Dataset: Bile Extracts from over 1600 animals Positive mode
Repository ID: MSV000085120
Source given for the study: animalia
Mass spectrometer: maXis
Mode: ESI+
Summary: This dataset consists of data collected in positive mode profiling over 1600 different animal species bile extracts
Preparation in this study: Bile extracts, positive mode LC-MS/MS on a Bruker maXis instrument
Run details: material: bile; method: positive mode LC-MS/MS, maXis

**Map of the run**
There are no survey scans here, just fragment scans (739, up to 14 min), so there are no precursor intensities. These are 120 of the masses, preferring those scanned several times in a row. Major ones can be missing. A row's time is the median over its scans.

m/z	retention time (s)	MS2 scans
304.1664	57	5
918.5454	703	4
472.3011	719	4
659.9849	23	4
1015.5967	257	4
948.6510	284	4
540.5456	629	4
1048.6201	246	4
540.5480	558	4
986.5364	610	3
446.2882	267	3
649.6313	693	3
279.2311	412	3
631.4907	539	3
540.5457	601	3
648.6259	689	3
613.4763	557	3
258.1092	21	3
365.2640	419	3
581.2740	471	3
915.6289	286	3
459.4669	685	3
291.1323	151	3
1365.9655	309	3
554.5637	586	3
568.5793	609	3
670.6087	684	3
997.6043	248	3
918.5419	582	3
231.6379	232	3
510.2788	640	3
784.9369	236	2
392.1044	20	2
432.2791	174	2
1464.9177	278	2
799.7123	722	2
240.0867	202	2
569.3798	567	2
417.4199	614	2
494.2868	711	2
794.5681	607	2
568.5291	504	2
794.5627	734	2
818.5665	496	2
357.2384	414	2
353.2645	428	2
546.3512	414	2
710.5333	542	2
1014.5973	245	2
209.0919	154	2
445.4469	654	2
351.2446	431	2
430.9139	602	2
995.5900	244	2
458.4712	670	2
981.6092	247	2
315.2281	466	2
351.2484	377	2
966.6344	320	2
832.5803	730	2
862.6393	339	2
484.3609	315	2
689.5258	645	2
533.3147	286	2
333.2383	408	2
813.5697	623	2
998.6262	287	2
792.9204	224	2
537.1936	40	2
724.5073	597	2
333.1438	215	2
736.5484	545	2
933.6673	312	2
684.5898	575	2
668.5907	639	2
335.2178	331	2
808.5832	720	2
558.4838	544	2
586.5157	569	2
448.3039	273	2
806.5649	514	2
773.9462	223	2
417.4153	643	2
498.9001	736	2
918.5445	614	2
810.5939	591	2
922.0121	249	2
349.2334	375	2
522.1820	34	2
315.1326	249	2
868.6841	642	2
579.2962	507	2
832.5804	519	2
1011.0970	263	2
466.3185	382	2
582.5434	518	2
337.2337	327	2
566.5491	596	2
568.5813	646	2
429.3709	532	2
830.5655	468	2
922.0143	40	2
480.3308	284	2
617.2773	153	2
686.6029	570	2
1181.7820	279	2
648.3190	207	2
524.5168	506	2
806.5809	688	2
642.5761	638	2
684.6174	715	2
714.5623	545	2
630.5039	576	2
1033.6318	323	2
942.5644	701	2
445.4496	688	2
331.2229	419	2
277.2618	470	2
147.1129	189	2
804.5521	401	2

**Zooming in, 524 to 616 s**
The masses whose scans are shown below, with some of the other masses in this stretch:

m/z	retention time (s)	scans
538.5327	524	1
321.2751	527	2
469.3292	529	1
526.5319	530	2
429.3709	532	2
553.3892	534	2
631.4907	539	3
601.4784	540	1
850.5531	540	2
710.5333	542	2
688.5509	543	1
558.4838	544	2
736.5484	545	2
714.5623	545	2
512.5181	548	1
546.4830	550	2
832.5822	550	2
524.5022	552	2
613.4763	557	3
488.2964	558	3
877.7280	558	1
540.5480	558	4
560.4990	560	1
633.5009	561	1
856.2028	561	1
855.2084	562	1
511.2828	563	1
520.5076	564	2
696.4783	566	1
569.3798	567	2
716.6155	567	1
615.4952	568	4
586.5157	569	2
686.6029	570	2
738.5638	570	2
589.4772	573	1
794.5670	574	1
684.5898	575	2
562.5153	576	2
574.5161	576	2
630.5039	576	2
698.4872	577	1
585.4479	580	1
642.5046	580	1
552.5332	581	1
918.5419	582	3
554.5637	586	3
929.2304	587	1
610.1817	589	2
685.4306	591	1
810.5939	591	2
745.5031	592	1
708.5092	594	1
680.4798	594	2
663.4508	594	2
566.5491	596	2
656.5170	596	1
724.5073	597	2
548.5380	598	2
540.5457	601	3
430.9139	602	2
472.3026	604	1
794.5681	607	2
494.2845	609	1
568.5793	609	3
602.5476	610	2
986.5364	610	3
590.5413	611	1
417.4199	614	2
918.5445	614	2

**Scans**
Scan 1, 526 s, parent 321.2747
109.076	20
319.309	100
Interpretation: Ion formula probably C19H38NaO2+. This ion alone may not settle the call. Much of the strong signal is not assigned to this ion.

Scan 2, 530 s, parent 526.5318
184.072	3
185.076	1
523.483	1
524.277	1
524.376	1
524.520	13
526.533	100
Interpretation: Formula candidates: C37H68N+, score 0.33.

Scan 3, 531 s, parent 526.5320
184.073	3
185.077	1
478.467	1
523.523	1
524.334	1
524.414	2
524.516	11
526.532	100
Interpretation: Formula candidates: C37H68N+, score 0.31.

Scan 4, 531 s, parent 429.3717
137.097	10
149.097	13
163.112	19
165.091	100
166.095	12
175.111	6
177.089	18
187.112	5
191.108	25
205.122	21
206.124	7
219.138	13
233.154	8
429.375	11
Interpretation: Likely formula C29H48O2 ([M+H]+, ion C29H49O2+).
Peak formulas, by exact mass:
429.375: C29H49O2+ (precursor)
233.154: C15H21O2+ loss of C14H28
219.138: C14H19O2+
205.122: C13H17O2+
187.112: C13H15O+
177.089: C11H13O2+
175.111: C12H15O+
165.091: C10H13O2+
163.112: C11H15O+
137.097: C9H13O+

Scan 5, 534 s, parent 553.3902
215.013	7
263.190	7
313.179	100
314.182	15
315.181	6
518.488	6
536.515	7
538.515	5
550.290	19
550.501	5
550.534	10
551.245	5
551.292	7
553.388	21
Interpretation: Ion formula probably C30H58NaO5S+. A better scan would help confirm this.
Peak formulas, by exact mass:
553.388: C30H58NaO5S+ (precursor)
313.179: C15H30NaO3S+
Candidates for C30H58O5S [M+Na]+, with the chance of each:
Didodecyl 3,3'-sulphinylbispropionate, CCCCCCCCCCCCOC(=O)CC[S+]([O-])CCC(=O)OCCCCCCCCCCCC: 24%
not listed: 76%

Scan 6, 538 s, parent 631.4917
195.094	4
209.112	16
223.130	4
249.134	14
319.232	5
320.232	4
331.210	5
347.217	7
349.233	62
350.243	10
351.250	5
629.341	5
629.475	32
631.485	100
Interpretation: Likely formula C37H68O6 ([M+Na]+, ion C37H68NaO6+). Class: Glycerolipids. A better scan would help confirm this.
Peak formulas, by exact mass:
631.485: C37H68NaO6+ (precursor)
349.233: C19H34NaO4+
347.217: C19H32NaO4+
249.134: C11H21O6+
223.130: C11H20NaO3+

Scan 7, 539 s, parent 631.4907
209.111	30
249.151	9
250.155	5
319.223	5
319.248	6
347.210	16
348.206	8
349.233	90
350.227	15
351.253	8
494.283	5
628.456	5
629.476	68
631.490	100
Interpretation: Ion formula C37H68NaO6+; adduct and structure open. A better scan would help confirm this.

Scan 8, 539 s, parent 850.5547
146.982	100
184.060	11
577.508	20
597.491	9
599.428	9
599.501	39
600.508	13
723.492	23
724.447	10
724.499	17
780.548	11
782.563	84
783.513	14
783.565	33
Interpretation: Ion formula probably C45H82NNaO10P+. This ion alone may not settle the call.
Peak formulas, by exact mass:
724.447: C37H68NNaO9P+ loss of C8H14O
184.060: C8H10NO4+
146.982: C2H5NaO4P+

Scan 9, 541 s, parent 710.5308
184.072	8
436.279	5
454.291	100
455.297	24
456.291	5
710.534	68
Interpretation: Likely formula C42H73NO6 ([M+Na]+, ion C42H73NNaO6+). A better scan would help confirm this.
Peak formulas, by exact mass:
710.534: C42H73NNaO6+ (precursor)
454.291: C26H41NNaO4+
184.072: C10H11NNaO+
Candidates for C42H73NO6 [M+Na]+, with the chance of each:
CCCCCCCCCCCCCCCC(=O)OC1CCC2(C)C(CCC3C2CC(O)C2(C)C(C(C)CCC(=O)NCC(=O)O)CCC32)C1: 32%
CCCCCCCCCCCCCCCC(=O)OC1CCC2(C)C(C1)CC(O)C1C2CCC2(C)C(C(C)CCC(=O)NCC(=O)O)CCC12 (in silico): 9%
CCCCCCCCCCCCCCCC(=O)OC1CC2CC(O)CCC2(C)C2CCC3(C)C(C(C)CCC(=O)NCC(=O)O)CCC3C12 (in silico): 3%
not listed: 56%

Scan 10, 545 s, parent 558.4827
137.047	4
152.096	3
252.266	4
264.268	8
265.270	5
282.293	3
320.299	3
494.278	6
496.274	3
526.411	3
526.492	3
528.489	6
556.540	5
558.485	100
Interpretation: Ion formula probably C36H64NO3+. A better scan would help confirm this.

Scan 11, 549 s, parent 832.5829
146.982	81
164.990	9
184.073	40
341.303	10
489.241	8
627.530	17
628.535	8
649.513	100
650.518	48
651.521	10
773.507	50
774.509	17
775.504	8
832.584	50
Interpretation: Ion formula probably C46H84NNaO8P+.
Peak formulas, by exact mass:
832.584: C46H84NNaO8P+ (precursor)
773.507: C43H75NaO8P+ loss of C3H9N
489.241: C25H39NaO6P+
341.303: C21H41O3+
146.982: C2H5NaO4P+

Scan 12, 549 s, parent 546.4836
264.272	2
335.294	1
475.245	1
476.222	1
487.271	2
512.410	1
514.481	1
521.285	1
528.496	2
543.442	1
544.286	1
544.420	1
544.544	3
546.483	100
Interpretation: Ion formula probably C35H64NO3+. A better scan would help confirm this.

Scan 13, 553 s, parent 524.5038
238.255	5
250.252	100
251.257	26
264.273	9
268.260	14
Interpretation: Likely formula C33H65NO3 ([M+H]+, ion C33H66NO3+). A better scan would help confirm this.
Peak formulas, by exact mass:
250.252: C17H32N+

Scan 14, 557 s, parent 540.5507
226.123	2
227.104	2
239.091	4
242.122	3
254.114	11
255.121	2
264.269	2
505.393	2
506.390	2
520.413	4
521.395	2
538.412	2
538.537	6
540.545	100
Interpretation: Reads as inorganic or metal-containing ion. A better scan would help confirm this.

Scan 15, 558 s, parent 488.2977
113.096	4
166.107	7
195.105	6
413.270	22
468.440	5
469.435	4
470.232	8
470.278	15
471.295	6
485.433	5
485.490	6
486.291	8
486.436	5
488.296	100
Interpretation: Ion formula probably C26H43NNaO6+. A better scan would help confirm this.

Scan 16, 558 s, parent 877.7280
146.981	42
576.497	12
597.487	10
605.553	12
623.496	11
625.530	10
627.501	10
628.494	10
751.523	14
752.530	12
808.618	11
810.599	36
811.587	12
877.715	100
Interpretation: Ion formula probably C55H98NaO6+. This ion alone may not settle the call.

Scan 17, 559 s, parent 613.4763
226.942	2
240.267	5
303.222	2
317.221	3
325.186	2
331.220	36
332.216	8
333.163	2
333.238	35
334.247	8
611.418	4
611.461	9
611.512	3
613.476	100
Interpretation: Formula candidates: C34H65N2O7+, score 0.22.

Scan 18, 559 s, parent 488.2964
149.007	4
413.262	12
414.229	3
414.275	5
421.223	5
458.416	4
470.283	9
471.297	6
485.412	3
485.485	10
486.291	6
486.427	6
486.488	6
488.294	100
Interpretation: Ion formula probably C26H43NNaO6+.

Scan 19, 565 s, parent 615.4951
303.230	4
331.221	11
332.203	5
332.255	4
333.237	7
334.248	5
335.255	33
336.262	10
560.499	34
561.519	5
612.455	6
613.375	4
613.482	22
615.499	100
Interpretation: Ion formula probably C37H68NaO5+.

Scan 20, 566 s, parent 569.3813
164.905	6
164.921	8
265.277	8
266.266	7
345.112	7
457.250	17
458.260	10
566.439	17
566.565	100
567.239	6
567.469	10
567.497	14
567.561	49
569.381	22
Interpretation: Ion formula probably C33H54NaO6+. This ion alone may not settle the call. Much of the strong signal is not assigned to this ion.

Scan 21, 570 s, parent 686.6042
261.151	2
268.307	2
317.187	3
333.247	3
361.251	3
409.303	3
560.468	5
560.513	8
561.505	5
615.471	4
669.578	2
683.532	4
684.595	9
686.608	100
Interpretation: Precursor loses NH3 to 669.578.

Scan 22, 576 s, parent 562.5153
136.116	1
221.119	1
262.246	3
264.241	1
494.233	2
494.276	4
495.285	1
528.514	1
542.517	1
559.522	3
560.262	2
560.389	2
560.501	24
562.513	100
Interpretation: Ion formula probably C36H68NO3+. A better scan would help confirm this.

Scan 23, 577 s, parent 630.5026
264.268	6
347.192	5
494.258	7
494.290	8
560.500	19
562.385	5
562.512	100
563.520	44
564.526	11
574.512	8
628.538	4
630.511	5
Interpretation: Reads as inorganic or metal-containing ion.

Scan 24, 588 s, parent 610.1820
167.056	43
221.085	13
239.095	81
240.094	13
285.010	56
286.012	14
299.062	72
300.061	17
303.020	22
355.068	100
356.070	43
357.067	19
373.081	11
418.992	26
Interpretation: Reads as siloxane background ion.

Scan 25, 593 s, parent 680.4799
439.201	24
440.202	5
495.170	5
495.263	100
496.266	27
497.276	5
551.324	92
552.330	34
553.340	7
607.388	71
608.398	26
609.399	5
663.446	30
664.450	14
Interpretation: [M+NH4]+ of C42H63O4P, probably Tris(2,4-di-tert-butylphenyl)phosphate, CC(C)(C)c1ccc(OP(=O)(Oc2ccc(C(C)(C)C)cc2C(C)(C)C)Oc2ccc(C(C)(C)C)cc2C(C)(C)C)c(C(C)(C)C)c1. Class: Organic phosphoric acids and derivatives.
Peak formulas, by exact mass:
607.388: C38H56O4P+ loss of C4H11N
553.340: C34H50O4P+ loss of C8H17N
551.324: C34H48O4P+ loss of C8H19N
495.263: C30H40O4P+ loss of C12H27N
439.201: C26H32O4P+
Candidates for C42H63O4P [M+NH4]+, with the chance of each:
Tris(2,4-di-tert-butylphenyl)phosphate, CC(C)(C)c1ccc(OP(=O)(Oc2ccc(C(C)(C)C)cc2C(C)(C)C)Oc2ccc(C(C)(C)C)cc2C(C)(C)C)c(C(C)(C)C)c1: 80%
not listed: 20%

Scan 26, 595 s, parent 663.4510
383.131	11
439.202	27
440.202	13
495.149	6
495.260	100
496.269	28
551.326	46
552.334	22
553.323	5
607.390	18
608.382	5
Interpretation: Elutes with scan 25, and the two masses fit one molecule, C42H63O4P, as [M+NH4]+ there and [M+H]+ here. [M+H]+ of C42H63O4P, probably Tris(2,4-di-tert-butylphenyl)phosphate, CC(C)(C)c1ccc(OP(=O)(Oc2ccc(C(C)(C)C)cc2C(C)(C)C)Oc2ccc(C(C)(C)C)cc2C(C)(C)C)c(C(C)(C)C)c1.
Peak formulas, by exact mass:
607.390: C38H56O4P+ loss of C4H8
551.326: C34H48O4P+ loss of C8H16
439.202: C26H32O4P+
Candidates for C42H63O4P [M+H]+, with the chance of each:
Tris(2,4-di-tert-butylphenyl)phosphate, CC(C)(C)c1ccc(OP(=O)(Oc2ccc(C(C)(C)C)cc2C(C)(C)C)Oc2ccc(C(C)(C)C)cc2C(C)(C)C)c(C(C)(C)C)c1: 83%
not listed: 17%

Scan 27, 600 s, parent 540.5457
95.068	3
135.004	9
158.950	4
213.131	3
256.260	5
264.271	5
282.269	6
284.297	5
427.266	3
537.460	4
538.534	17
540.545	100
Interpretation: Reads as inorganic or metal-containing ion. A better scan would help confirm this.

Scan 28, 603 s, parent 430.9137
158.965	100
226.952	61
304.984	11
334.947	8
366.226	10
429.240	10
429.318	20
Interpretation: Reads as salt cluster ion.

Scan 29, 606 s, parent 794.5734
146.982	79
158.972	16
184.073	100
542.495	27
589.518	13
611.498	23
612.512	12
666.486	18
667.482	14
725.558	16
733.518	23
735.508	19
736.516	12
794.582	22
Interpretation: Ion formula probably C45H81NO8P+.
Peak formulas, by exact mass:
733.518: C43H74O7P+ loss of C2H7NO
667.482: C42H68O4P+
666.486: C38H69NO6P+ loss of C7H12O2
589.518: C38H69O4+
542.495: C36H64NO2+
184.073: C5H15NO4P+

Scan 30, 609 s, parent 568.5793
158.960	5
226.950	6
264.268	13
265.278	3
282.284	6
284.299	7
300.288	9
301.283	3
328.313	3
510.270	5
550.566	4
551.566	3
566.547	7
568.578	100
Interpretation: Reads as inorganic or metal-containing ion. A better scan would help confirm this.

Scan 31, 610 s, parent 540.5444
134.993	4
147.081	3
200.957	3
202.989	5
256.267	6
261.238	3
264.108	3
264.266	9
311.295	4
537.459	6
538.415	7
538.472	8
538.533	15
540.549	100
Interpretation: Reads as inorganic or metal-containing ion. A better scan would help confirm this.

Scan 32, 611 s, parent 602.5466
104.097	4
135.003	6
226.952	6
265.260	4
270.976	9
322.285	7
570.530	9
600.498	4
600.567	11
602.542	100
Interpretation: Ion formula probably C37H73NNaO3+. This ion alone may not settle the call.

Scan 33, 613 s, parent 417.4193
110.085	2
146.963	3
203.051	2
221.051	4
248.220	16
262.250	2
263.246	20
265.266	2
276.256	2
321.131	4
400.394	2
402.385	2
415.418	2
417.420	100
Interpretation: Precursor loses NH3 to 400.394.

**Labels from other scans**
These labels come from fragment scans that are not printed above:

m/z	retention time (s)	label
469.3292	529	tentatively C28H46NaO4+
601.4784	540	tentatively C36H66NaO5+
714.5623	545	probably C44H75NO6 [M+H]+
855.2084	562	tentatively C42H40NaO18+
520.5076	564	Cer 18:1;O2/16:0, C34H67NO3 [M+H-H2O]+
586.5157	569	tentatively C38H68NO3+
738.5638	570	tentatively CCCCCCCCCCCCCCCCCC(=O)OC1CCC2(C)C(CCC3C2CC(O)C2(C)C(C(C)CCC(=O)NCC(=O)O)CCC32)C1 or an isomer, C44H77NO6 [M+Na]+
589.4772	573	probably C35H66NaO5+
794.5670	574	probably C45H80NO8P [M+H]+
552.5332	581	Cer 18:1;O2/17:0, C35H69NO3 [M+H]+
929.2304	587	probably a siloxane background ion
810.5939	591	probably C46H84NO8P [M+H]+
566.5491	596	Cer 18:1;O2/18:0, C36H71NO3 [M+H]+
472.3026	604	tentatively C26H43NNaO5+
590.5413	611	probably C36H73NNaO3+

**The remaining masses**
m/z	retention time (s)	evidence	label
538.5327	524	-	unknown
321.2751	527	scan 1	tentatively C19H38NaO2+ (the spectrum may be mixed)
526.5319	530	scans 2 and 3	unknown
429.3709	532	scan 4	probably C29H48O2 [M+H]+
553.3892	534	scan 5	tentatively C30H58NaO5S+
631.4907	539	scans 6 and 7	probably C37H68O6 [M+Na]+
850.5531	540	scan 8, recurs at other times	tentatively C45H82NNaO10P+ (perhaps background, or a peak's tail)
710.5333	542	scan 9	probably C42H73NO6 [M+Na]+
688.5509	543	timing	probably [M+H]+ of the molecule that gives 710.5333 (C42H73NO6)
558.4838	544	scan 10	tentatively C36H64NO3+
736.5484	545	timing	probably [M+Na]+ of the molecule that gives 714.5623 (C44H75NO6)
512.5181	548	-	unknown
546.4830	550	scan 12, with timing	tentatively C35H64NO3+, though it may just be [M+Na]+ of the molecule that gives 524.5022 (C33H65NO3)
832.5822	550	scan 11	tentatively C46H84NNaO8P+
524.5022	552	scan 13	probably C33H65NO3 [M+H]+
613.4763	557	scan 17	unknown
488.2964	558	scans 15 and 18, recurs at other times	tentatively C26H43NNaO6+ (perhaps background, or a peak's tail)
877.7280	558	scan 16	tentatively C55H98NaO6+
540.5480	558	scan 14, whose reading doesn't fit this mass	unknown
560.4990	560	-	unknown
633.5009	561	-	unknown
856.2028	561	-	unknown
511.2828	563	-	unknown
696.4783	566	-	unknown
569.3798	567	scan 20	tentatively C33H54NaO6+ (the spectrum may be mixed)
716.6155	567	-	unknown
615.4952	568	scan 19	tentatively C37H68NaO5+
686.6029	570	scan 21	unknown
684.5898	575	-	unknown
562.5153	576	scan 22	tentatively C36H68NO3+
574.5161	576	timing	probably [M+Na]+ of the molecule that gives 552.5332 (Cer 18:1;O2/17:0)
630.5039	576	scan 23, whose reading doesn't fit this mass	unknown
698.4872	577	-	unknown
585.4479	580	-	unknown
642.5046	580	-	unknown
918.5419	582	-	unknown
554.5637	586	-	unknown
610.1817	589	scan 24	probably a siloxane background ion
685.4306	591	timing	probably [M+Na]+ of the molecule that gives 663.4508 (likely Tris(2,4-di-tert-butylphenyl)phosphate), usually a lab contaminant
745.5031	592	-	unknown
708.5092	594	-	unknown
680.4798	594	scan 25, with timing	probably [M+NH4]+ of the molecule that gives 663.4508 (likely Tris(2,4-di-tert-butylphenyl)phosphate), usually a lab contaminant
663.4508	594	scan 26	likely Tris(2,4-di-tert-butylphenyl)phosphate, C42H63O4P [M+H]+, usually a lab contaminant
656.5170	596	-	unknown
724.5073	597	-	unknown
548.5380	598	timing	probably [M+H-H2O]+ of the molecule that gives 566.5491 (Cer 18:1;O2/18:0)
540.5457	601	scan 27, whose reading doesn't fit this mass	unknown
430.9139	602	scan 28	probably a salt cluster ion
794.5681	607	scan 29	tentatively C45H81NO8P+
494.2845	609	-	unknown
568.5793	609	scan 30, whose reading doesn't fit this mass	unknown
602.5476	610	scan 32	tentatively C37H73NNaO3+
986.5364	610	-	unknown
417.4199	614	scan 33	unknown
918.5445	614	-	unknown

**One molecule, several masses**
- At 542 s, 2 masses probably come from one molecule, C42H73NO6: 710.5333 [M+Na]+ and 688.5509 [M+H]+.
- At 545 s, 2 masses probably come from one molecule, C44H75NO6: 714.5623 [M+H]+ and 736.5484 [M+Na]+.
- At 581 s, 2 masses probably come from one molecule, Cer 18:1;O2/17:0 (C35H69NO3): 552.5332 [M+H]+ and 574.5161 [M+Na]+.
- At 594 s, 3 masses probably come from one molecule, likely Tris(2,4-di-tert-butylphenyl)phosphate (C42H63O4P), usually a lab contaminant: 663.4508 [M+H]+, 685.4306 [M+Na]+ and 680.4798 [M+NH4]+.
- At 596 s, 2 masses probably come from one molecule, Cer 18:1;O2/18:0 (C36H71NO3): 566.5491 [M+H]+ and 548.5380 [M+H-H2O]+.